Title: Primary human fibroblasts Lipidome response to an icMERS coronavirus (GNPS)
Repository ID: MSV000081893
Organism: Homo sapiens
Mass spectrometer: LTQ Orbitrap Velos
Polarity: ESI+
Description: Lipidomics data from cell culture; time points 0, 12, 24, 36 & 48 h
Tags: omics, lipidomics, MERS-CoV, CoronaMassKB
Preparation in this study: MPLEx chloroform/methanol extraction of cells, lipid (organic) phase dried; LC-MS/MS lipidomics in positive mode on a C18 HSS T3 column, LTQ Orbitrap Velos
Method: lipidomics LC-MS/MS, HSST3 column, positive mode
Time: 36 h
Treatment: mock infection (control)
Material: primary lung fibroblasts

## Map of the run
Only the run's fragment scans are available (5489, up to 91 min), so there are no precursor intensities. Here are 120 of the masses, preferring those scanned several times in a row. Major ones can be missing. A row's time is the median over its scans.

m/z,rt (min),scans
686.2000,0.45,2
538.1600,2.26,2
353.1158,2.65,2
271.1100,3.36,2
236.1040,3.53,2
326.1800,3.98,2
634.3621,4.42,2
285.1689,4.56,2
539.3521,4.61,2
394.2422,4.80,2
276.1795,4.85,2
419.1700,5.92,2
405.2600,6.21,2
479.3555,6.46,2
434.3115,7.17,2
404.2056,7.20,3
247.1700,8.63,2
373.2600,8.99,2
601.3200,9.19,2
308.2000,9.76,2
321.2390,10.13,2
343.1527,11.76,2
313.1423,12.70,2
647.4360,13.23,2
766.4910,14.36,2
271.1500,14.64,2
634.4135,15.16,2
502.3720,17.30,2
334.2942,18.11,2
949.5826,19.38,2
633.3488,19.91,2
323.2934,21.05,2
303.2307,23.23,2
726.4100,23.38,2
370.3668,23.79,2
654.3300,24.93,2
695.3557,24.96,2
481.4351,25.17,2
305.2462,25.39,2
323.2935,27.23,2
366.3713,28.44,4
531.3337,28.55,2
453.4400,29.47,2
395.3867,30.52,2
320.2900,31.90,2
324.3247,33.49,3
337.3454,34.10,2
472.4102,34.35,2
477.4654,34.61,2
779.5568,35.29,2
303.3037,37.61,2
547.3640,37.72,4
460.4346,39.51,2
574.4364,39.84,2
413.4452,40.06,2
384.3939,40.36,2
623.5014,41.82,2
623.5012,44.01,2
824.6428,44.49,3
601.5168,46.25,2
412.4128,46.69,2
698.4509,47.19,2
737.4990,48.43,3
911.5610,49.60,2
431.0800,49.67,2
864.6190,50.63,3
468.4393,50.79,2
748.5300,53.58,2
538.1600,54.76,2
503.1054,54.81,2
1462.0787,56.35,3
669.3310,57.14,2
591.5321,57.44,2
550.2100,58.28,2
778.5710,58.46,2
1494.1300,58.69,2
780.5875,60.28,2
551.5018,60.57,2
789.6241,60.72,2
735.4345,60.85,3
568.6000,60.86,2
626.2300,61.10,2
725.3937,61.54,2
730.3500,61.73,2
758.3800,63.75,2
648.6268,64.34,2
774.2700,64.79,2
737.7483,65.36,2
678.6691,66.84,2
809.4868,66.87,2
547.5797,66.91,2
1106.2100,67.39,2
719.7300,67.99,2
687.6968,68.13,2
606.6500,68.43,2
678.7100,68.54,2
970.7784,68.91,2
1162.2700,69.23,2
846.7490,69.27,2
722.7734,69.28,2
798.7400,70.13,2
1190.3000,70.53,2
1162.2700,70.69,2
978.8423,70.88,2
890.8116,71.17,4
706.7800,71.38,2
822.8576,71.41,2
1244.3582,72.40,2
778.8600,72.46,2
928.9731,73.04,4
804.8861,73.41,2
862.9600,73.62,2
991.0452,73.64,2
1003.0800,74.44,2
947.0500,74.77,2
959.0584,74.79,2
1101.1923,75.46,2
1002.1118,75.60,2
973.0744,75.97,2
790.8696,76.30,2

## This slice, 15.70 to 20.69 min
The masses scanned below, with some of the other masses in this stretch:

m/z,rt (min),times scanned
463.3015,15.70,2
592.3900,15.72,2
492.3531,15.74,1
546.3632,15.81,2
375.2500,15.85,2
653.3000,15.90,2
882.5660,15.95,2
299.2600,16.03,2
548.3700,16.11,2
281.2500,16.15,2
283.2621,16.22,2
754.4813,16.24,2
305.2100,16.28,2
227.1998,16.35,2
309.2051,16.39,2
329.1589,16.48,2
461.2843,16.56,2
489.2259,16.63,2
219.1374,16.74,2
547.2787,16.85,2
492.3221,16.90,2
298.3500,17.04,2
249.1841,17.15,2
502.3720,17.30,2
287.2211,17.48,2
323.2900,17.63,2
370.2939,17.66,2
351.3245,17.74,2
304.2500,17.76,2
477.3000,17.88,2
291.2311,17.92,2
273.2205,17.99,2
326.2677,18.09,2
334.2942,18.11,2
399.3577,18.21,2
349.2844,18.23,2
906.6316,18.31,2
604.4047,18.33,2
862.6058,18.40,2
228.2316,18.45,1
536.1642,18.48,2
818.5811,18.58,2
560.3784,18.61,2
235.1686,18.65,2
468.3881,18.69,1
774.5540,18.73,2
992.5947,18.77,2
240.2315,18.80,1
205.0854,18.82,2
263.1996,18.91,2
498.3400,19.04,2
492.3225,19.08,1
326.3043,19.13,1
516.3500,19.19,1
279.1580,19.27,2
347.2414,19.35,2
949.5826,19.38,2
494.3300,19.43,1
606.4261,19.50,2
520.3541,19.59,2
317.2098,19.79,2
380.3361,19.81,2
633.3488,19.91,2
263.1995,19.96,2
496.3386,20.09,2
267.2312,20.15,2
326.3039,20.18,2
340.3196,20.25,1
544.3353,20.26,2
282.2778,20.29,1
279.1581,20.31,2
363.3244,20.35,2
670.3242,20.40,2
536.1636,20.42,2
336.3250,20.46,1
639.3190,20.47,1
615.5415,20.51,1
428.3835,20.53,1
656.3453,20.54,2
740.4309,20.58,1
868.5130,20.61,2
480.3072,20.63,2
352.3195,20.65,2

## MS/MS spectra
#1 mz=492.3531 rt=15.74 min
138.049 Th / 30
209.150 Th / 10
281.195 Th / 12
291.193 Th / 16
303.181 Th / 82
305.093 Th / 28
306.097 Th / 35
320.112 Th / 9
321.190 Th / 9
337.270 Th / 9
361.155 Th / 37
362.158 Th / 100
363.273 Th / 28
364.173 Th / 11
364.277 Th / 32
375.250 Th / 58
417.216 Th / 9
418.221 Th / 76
No confident match or formula.

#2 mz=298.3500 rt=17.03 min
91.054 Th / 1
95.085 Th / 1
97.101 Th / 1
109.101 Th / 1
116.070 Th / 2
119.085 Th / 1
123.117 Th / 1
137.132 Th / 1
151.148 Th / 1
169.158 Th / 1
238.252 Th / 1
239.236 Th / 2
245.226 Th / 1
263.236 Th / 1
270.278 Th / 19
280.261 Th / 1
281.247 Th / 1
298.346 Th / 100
Low-mass fragments fit 95.085 C7H11+.

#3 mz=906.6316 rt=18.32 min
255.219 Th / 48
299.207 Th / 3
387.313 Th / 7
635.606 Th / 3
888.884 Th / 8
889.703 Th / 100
Tentative composition C44H92NO17+. This scan alone may not settle the call. Much of the strong signal is not assigned to this ion.

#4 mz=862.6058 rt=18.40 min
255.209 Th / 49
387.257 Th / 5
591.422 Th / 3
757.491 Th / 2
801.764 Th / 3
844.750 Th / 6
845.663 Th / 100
Tentative composition C42H88NO16+. This scan alone may not settle the call. Much of the strong signal is not assigned to this ion.

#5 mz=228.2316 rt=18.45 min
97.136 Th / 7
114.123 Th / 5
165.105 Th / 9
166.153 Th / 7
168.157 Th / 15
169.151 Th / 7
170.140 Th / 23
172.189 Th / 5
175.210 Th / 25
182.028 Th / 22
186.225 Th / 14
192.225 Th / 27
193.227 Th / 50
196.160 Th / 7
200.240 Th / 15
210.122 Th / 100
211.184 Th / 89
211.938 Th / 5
Tentative composition C14H30NO+. This scan alone may not settle the call. Much of the strong signal is not assigned to this ion.

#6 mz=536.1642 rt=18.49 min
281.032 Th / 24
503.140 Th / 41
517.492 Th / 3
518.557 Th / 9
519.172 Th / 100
Reads as siloxane background ion. This scan alone may not settle the call. Estimated probability 0.93.

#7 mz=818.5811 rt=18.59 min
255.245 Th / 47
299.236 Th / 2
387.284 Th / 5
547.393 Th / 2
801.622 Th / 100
Ion formula C40H84NO15+; adduct and structure open. This scan alone may not settle the call. Much of the strong signal is not assigned to this ion.

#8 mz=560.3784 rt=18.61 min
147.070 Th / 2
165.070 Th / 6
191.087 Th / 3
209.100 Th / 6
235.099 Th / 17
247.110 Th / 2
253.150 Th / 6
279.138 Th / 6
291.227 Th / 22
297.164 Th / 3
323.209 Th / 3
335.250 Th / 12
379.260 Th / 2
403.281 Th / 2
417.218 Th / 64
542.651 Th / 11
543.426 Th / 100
Tentative composition C29H54NO9+. This scan alone may not settle the call. Much of the strong signal is not assigned to this ion.

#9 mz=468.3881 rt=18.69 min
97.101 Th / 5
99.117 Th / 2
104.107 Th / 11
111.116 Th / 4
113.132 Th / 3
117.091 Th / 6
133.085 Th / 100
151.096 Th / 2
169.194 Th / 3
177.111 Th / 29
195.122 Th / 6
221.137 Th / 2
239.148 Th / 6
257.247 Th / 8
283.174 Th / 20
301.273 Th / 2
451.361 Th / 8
[M+NH4]+ of C24H50O7; a weak lead is Hexaethylene glycol monododecyl ether, CCCCCCCCCCCCOCCOCCOCCOCCOCCOCCO or something close to it. Estimated probability 0.52.
Peaks:
m/z 451.361 C24H51O7+ (loss of NH3)
m/z 283.174 C12H27O7+ (loss of C12H27N)
m/z 257.247 C16H33O2+
m/z 239.148 C10H23O6+
m/z 195.122 C8H19O5+
m/z 117.091 C6H13O2+
m/z 111.116 C8H15+
m/z 97.101 C7H13+
Structure candidates for C24H50O7 [M+NH4]+, most likely first:
Hexaethylene glycol monododecyl ether, CCCCCCCCCCCCOCCOCCOCCOCCOCCOCCO (0.43)
not listed (0.57)

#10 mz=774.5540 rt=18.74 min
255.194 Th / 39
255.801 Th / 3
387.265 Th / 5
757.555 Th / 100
Ion formula C38H80NO14+; adduct and structure open. This scan alone may not settle the call. Estimated probability 0.97.
Peaks:
m/z 387.265 C28H35O+
m/z 255.194 C15H27O3+

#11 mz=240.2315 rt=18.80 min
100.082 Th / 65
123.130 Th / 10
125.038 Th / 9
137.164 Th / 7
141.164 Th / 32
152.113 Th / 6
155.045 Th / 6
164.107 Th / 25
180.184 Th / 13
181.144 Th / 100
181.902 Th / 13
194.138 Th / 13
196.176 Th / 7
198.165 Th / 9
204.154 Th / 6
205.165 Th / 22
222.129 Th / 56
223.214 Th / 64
Tentative composition C15H30NO+. Much of the strong signal is not assigned to this ion.

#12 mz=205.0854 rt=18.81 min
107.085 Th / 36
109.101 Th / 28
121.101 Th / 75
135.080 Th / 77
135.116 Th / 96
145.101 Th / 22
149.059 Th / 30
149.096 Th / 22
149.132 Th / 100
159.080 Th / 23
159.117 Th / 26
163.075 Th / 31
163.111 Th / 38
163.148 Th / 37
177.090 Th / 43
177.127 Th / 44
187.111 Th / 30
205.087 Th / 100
Ion formula C12H13O3+; adduct and structure open.

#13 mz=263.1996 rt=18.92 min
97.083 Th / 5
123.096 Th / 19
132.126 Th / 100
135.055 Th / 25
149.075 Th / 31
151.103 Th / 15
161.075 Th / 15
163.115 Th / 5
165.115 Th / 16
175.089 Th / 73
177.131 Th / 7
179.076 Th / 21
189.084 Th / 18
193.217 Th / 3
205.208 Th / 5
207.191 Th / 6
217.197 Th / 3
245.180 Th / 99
Ion formula C17H27O2+; adduct and structure open. This scan alone may not settle the call. Much of the strong signal is not assigned to this ion.

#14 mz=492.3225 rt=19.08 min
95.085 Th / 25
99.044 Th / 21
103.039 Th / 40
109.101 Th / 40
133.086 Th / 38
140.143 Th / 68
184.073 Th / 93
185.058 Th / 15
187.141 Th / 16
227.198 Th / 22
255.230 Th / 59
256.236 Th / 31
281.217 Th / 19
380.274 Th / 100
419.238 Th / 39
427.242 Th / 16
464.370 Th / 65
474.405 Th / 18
Tentative composition C28H47NO4P+. This ion alone may not settle the call.

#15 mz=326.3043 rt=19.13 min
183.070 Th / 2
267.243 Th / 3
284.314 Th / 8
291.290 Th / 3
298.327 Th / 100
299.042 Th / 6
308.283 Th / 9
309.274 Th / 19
Tentative composition C20H40NO2+. This scan alone may not settle the call. Much of the strong signal is not assigned to this ion.

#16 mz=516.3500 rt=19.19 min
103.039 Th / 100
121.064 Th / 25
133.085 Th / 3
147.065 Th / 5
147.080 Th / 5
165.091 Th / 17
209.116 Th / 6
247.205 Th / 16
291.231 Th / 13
Ion C27H50NO8+, likely [M+NH4]+ of C27H46O8; structure open. This scan alone may not settle the call. Estimated probability 0.88.
Peaks:
m/z 291.231 C19H31O2+
m/z 247.205 C17H27O+
m/z 209.116 C12H17O3+
m/z 165.091 C10H13O2+
m/z 147.080 C10H11O+
m/z 147.065 C6H11O4+
m/z 121.064 C8H9O+
m/z 103.039 C4H7O3+
Structure candidates for C27H46O8 [M+NH4]+, most likely first:
CCCCCCCCCc1ccc(OCCOCCOCCOCCOCCOCC(=O)O)cc1 (0.26)
CCCCCCC(C)(C)c1ccc(OCCOCCOCCOCCOCCOCC(=O)O)cc1 (in silico) (0.05)
CCC(C)CCC(CC)c1ccc(OCCOCCOCCOCCOCCOCC(=O)O)cc1 (0.03)
not listed (0.66)

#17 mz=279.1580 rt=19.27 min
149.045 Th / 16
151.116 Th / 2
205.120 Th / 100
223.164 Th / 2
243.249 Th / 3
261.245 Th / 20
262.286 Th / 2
Ion C16H23O4+, likely [M+H]+ of C16H22O4; structure open. This scan alone may not settle the call. Estimated probability 0.92.
Peaks:
m/z 205.120 C13H17O2+ (loss of C3H6O2)
Structure candidates for C16H22O4 [M+H]+, most likely first:
Dibutyl phthalate, CCCCOC(=O)c1ccccc1C(=O)OCCCC (0.18)
Diisobutyl phthalate, CC(C)COC(=O)c1ccccc1C(=O)OCC(C)C (0.10)
MEHP, CCCCC(CC)COC(=O)c1ccccc1C(=O)O (0.05)
Octyl hydrogen phthalate, CCCCCCCCOC(=O)c1ccccc1C(=O)O (0.04)
not listed (0.63)

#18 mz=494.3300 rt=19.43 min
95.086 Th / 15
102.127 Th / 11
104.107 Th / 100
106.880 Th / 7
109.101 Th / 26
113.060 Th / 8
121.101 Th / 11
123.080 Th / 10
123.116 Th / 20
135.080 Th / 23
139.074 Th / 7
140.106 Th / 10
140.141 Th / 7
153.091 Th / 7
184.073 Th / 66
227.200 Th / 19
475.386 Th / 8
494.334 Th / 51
Formula candidates: C28H48NO4S+, score 0.11. Low-mass fragments fit 123.116 C9H15+, 121.101 C9H13+, 113.060 C6H9O2+, 109.101 C8H13+, 104.107 C5H14NO+, 102.127 C6H16N+, 95.086 C7H11+.

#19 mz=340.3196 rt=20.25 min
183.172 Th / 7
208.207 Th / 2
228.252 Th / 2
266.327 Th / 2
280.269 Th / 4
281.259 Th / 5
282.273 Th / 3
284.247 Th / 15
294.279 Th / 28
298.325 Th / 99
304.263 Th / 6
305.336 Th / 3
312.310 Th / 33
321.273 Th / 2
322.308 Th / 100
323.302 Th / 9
Ion formula C21H42NO2+; adduct and structure open.

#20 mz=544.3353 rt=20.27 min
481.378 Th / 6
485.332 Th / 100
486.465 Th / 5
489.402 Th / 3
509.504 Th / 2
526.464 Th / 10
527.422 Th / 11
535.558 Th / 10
Tentative composition C28H51NO7P+. This scan alone may not settle the call.

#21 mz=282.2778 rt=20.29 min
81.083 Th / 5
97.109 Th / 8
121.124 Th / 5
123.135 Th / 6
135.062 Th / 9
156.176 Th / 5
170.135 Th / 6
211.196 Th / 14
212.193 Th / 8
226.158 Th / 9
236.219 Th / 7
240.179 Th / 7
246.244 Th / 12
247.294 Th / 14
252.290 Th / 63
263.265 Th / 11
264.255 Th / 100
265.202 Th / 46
Tentative composition C18H36NO+. Much of the strong signal is not assigned to this ion.

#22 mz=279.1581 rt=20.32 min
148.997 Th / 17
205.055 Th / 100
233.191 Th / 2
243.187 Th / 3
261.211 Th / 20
Ion formula C16H23O4+; adduct and structure open. This scan alone may not settle the call. Much of the strong signal is not assigned to this ion.

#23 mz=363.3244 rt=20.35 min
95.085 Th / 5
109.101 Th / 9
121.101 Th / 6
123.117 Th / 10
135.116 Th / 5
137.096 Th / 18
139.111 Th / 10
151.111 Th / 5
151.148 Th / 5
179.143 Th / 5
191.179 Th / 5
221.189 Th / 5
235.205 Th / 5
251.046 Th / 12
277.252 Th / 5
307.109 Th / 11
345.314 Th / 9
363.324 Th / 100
Tentative composition C24H43O2+. Estimated probability 0.81.
Peaks:
m/z 363.324 C24H43O2+ (precursor)
m/z 345.314 C24H41O+ (loss of H2O)
m/z 277.252 C19H33O+ (loss of C5H10O)
m/z 235.205 C16H27O+ (loss of C8H16O)
m/z 221.189 C15H25O+ (loss of C9H18O)
m/z 191.179 C14H23+ (loss of C10H20O2)
m/z 179.143 C12H19O+ (loss of C12H24O)
m/z 151.148 C11H19+
m/z 151.111 C10H15O+
m/z 139.111 C9H15O+
m/z 137.096 C9H13O+
m/z 135.116 C10H15+
m/z 123.117 C9H15+
m/z 121.101 C9H13+
m/z 109.101 C8H13+
m/z 95.085 C7H11+

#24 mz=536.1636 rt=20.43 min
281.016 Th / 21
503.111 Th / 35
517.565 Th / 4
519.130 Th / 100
Reads as siloxane background ion. This scan alone may not settle the call. Estimated probability 0.93.

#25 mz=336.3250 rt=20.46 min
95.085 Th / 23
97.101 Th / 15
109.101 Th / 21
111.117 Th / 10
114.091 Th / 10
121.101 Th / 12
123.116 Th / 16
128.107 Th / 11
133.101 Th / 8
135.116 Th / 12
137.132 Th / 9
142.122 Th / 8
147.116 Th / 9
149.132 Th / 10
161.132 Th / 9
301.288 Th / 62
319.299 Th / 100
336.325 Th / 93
Tentatively the lipid FA 22:2 amide (C22H41NO, [M+H]+). Estimated probability 0.81.
Peaks:
m/z 336.325 C22H42NO+ (precursor)
m/z 319.299 C22H39O+ (loss of NH3)
m/z 301.288 C22H37+ (loss of H2O + NH3)
m/z 161.132 C12H17+
m/z 149.132 C11H17+ (loss of C11H25NO)
m/z 147.116 C11H15+
m/z 142.122 C8H16NO+ (loss of C14H26)
m/z 137.132 C10H17+ (loss of C12H25NO)
m/z 135.116 C10H15+
m/z 133.101 C10H13+
m/z 128.107 C7H14NO+
m/z 123.116 C9H15+
m/z 121.101 C9H13+
m/z 114.091 C6H12NO+
m/z 111.117 C8H15+
m/z 109.101 C8H13+
m/z 97.101 C7H13+
m/z 95.085 C7H11+

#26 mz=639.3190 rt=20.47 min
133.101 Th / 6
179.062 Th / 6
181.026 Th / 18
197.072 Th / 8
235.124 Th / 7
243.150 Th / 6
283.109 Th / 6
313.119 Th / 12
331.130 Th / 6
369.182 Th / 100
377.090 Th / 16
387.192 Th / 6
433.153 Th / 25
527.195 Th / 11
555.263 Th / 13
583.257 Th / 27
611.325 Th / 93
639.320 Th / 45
Losses from the precursor: CO to 611.325, C4H8 to 583.257. Low-mass fragments fit 133.101 C10H13+.

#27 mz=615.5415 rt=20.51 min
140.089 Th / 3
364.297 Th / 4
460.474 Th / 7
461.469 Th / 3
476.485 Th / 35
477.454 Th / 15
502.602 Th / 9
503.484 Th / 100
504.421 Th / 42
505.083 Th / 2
Reads as inorganic or metal-containing ion. This scan alone may not settle the call. Estimated probability 0.75.

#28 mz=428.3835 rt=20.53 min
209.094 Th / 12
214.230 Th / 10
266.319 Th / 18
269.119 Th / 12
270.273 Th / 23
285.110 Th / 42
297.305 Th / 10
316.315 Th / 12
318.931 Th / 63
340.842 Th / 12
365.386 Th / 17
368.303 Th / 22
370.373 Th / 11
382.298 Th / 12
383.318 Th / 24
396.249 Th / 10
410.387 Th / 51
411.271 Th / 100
Tentative composition C24H50N3O3+. This scan alone may not settle the call. Much of the strong signal is not assigned to this ion.

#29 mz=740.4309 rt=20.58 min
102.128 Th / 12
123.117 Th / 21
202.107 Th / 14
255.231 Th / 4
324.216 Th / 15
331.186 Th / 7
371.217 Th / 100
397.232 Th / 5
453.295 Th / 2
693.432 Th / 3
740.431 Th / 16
Formula candidates: C40H63NNaO10+, score 0.22. Low-mass fragments fit 123.117 C9H15+, 102.128 C6H16N+.

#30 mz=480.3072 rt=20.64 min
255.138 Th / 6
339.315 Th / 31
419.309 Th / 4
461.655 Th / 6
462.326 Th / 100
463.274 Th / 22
Tentative composition C23H47NO7P+. This scan alone may not settle the call. Much of the strong signal is not assigned to this ion.

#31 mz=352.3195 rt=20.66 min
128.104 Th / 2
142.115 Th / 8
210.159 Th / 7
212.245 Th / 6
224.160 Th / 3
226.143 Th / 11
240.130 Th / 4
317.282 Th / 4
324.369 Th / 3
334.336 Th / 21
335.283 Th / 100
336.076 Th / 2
Tentative composition C22H42NO2+.

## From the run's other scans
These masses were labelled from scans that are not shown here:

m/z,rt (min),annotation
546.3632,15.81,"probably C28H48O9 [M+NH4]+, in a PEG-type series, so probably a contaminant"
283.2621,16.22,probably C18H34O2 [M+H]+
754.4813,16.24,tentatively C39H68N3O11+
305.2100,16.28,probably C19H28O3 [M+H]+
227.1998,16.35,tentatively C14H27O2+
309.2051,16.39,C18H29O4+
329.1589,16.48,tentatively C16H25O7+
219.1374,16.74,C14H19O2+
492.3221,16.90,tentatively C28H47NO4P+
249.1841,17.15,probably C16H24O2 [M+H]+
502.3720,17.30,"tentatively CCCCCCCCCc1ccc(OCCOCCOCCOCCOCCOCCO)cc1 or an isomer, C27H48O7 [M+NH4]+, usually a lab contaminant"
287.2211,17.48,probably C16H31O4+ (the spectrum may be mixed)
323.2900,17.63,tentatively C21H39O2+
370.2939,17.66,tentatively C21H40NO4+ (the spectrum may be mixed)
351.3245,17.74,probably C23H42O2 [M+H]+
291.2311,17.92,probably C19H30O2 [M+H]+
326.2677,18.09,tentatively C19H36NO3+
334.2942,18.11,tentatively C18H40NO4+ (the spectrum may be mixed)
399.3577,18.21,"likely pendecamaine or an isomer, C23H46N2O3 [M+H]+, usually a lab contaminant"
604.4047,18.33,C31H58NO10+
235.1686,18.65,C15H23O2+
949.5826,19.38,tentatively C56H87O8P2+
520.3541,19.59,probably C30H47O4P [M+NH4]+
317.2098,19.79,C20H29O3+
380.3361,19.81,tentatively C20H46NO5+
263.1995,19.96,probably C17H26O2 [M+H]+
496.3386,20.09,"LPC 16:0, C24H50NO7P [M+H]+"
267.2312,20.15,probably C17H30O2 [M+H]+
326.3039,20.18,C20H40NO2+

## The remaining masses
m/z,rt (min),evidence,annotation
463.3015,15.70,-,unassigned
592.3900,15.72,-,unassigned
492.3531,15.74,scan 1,unassigned
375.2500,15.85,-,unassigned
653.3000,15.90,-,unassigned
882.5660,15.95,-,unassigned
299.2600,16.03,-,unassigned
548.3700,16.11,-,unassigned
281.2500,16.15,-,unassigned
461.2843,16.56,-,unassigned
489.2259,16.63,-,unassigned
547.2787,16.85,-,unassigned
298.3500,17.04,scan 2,unassigned
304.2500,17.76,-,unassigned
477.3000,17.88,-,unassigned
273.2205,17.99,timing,probably [M+H-H2O]+ of the molecule that gives 291.2311 (C19H30O2)
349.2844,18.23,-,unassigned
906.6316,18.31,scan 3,tentatively C44H92NO17+ (the spectrum may be mixed)
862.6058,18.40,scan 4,tentatively C42H88NO16+ (the spectrum may be mixed)
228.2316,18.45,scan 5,tentatively C14H30NO+ (the spectrum may be mixed)
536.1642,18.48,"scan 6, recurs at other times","probably a siloxane background ion (perhaps background, or a peak's tail)"
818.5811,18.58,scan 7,probably C40H84NO15+ (the spectrum may be mixed)
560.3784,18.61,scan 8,tentatively C29H54NO9+ (the spectrum may be mixed)
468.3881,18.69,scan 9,"tentatively Hexaethylene glycol monododecyl ether or an isomer, C24H50O7 [M+NH4]+, usually a lab contaminant"
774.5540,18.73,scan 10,probably C38H80NO14+
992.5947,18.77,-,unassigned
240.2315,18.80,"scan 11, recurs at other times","tentatively C15H30NO+ (the spectrum may be mixed) (perhaps background, or a peak's tail)"
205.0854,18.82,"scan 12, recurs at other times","probably C12H13O3+ (perhaps background, or a peak's tail)"
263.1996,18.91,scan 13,probably C17H27O2+ (the spectrum may be mixed)
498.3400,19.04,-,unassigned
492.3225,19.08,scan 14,tentatively C28H47NO4P+
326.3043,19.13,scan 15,tentatively C20H40NO2+ (the spectrum may be mixed)
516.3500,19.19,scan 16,probably C27H46O8 [M+NH4]+
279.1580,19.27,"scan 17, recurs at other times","probably C16H22O4 [M+H]+ (perhaps background, or a peak's tail)"
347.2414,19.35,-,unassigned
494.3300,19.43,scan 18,unassigned
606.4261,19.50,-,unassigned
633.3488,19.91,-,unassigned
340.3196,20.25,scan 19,probably C21H42NO2+
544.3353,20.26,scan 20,tentatively C28H51NO7P+
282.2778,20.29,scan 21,tentatively C18H36NO+ (the spectrum may be mixed)
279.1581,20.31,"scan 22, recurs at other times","probably C16H23O4+ (the spectrum may be mixed) (perhaps background, or a peak's tail)"
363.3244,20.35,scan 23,tentatively C24H43O2+
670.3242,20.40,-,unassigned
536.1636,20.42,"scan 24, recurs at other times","probably a siloxane background ion (perhaps background, or a peak's tail)"
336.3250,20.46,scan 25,"tentatively FA 22:2 amide, C22H41NO [M+H]+, usually a lab contaminant"
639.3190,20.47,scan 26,unassigned
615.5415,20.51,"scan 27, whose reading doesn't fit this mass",unassigned
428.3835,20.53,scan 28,tentatively C24H50N3O3+ (the spectrum may be mixed)
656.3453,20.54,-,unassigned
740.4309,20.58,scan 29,unassigned
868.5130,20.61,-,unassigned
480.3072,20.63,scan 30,tentatively C23H47NO7P+ (the spectrum may be mixed)
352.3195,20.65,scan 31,tentatively C22H42NO2+

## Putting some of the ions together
- At 17.92 min, 2 masses probably come from one molecule, C19H30O2: 291.2311 [M+H]+ and 273.2205 [M+H-H2O]+.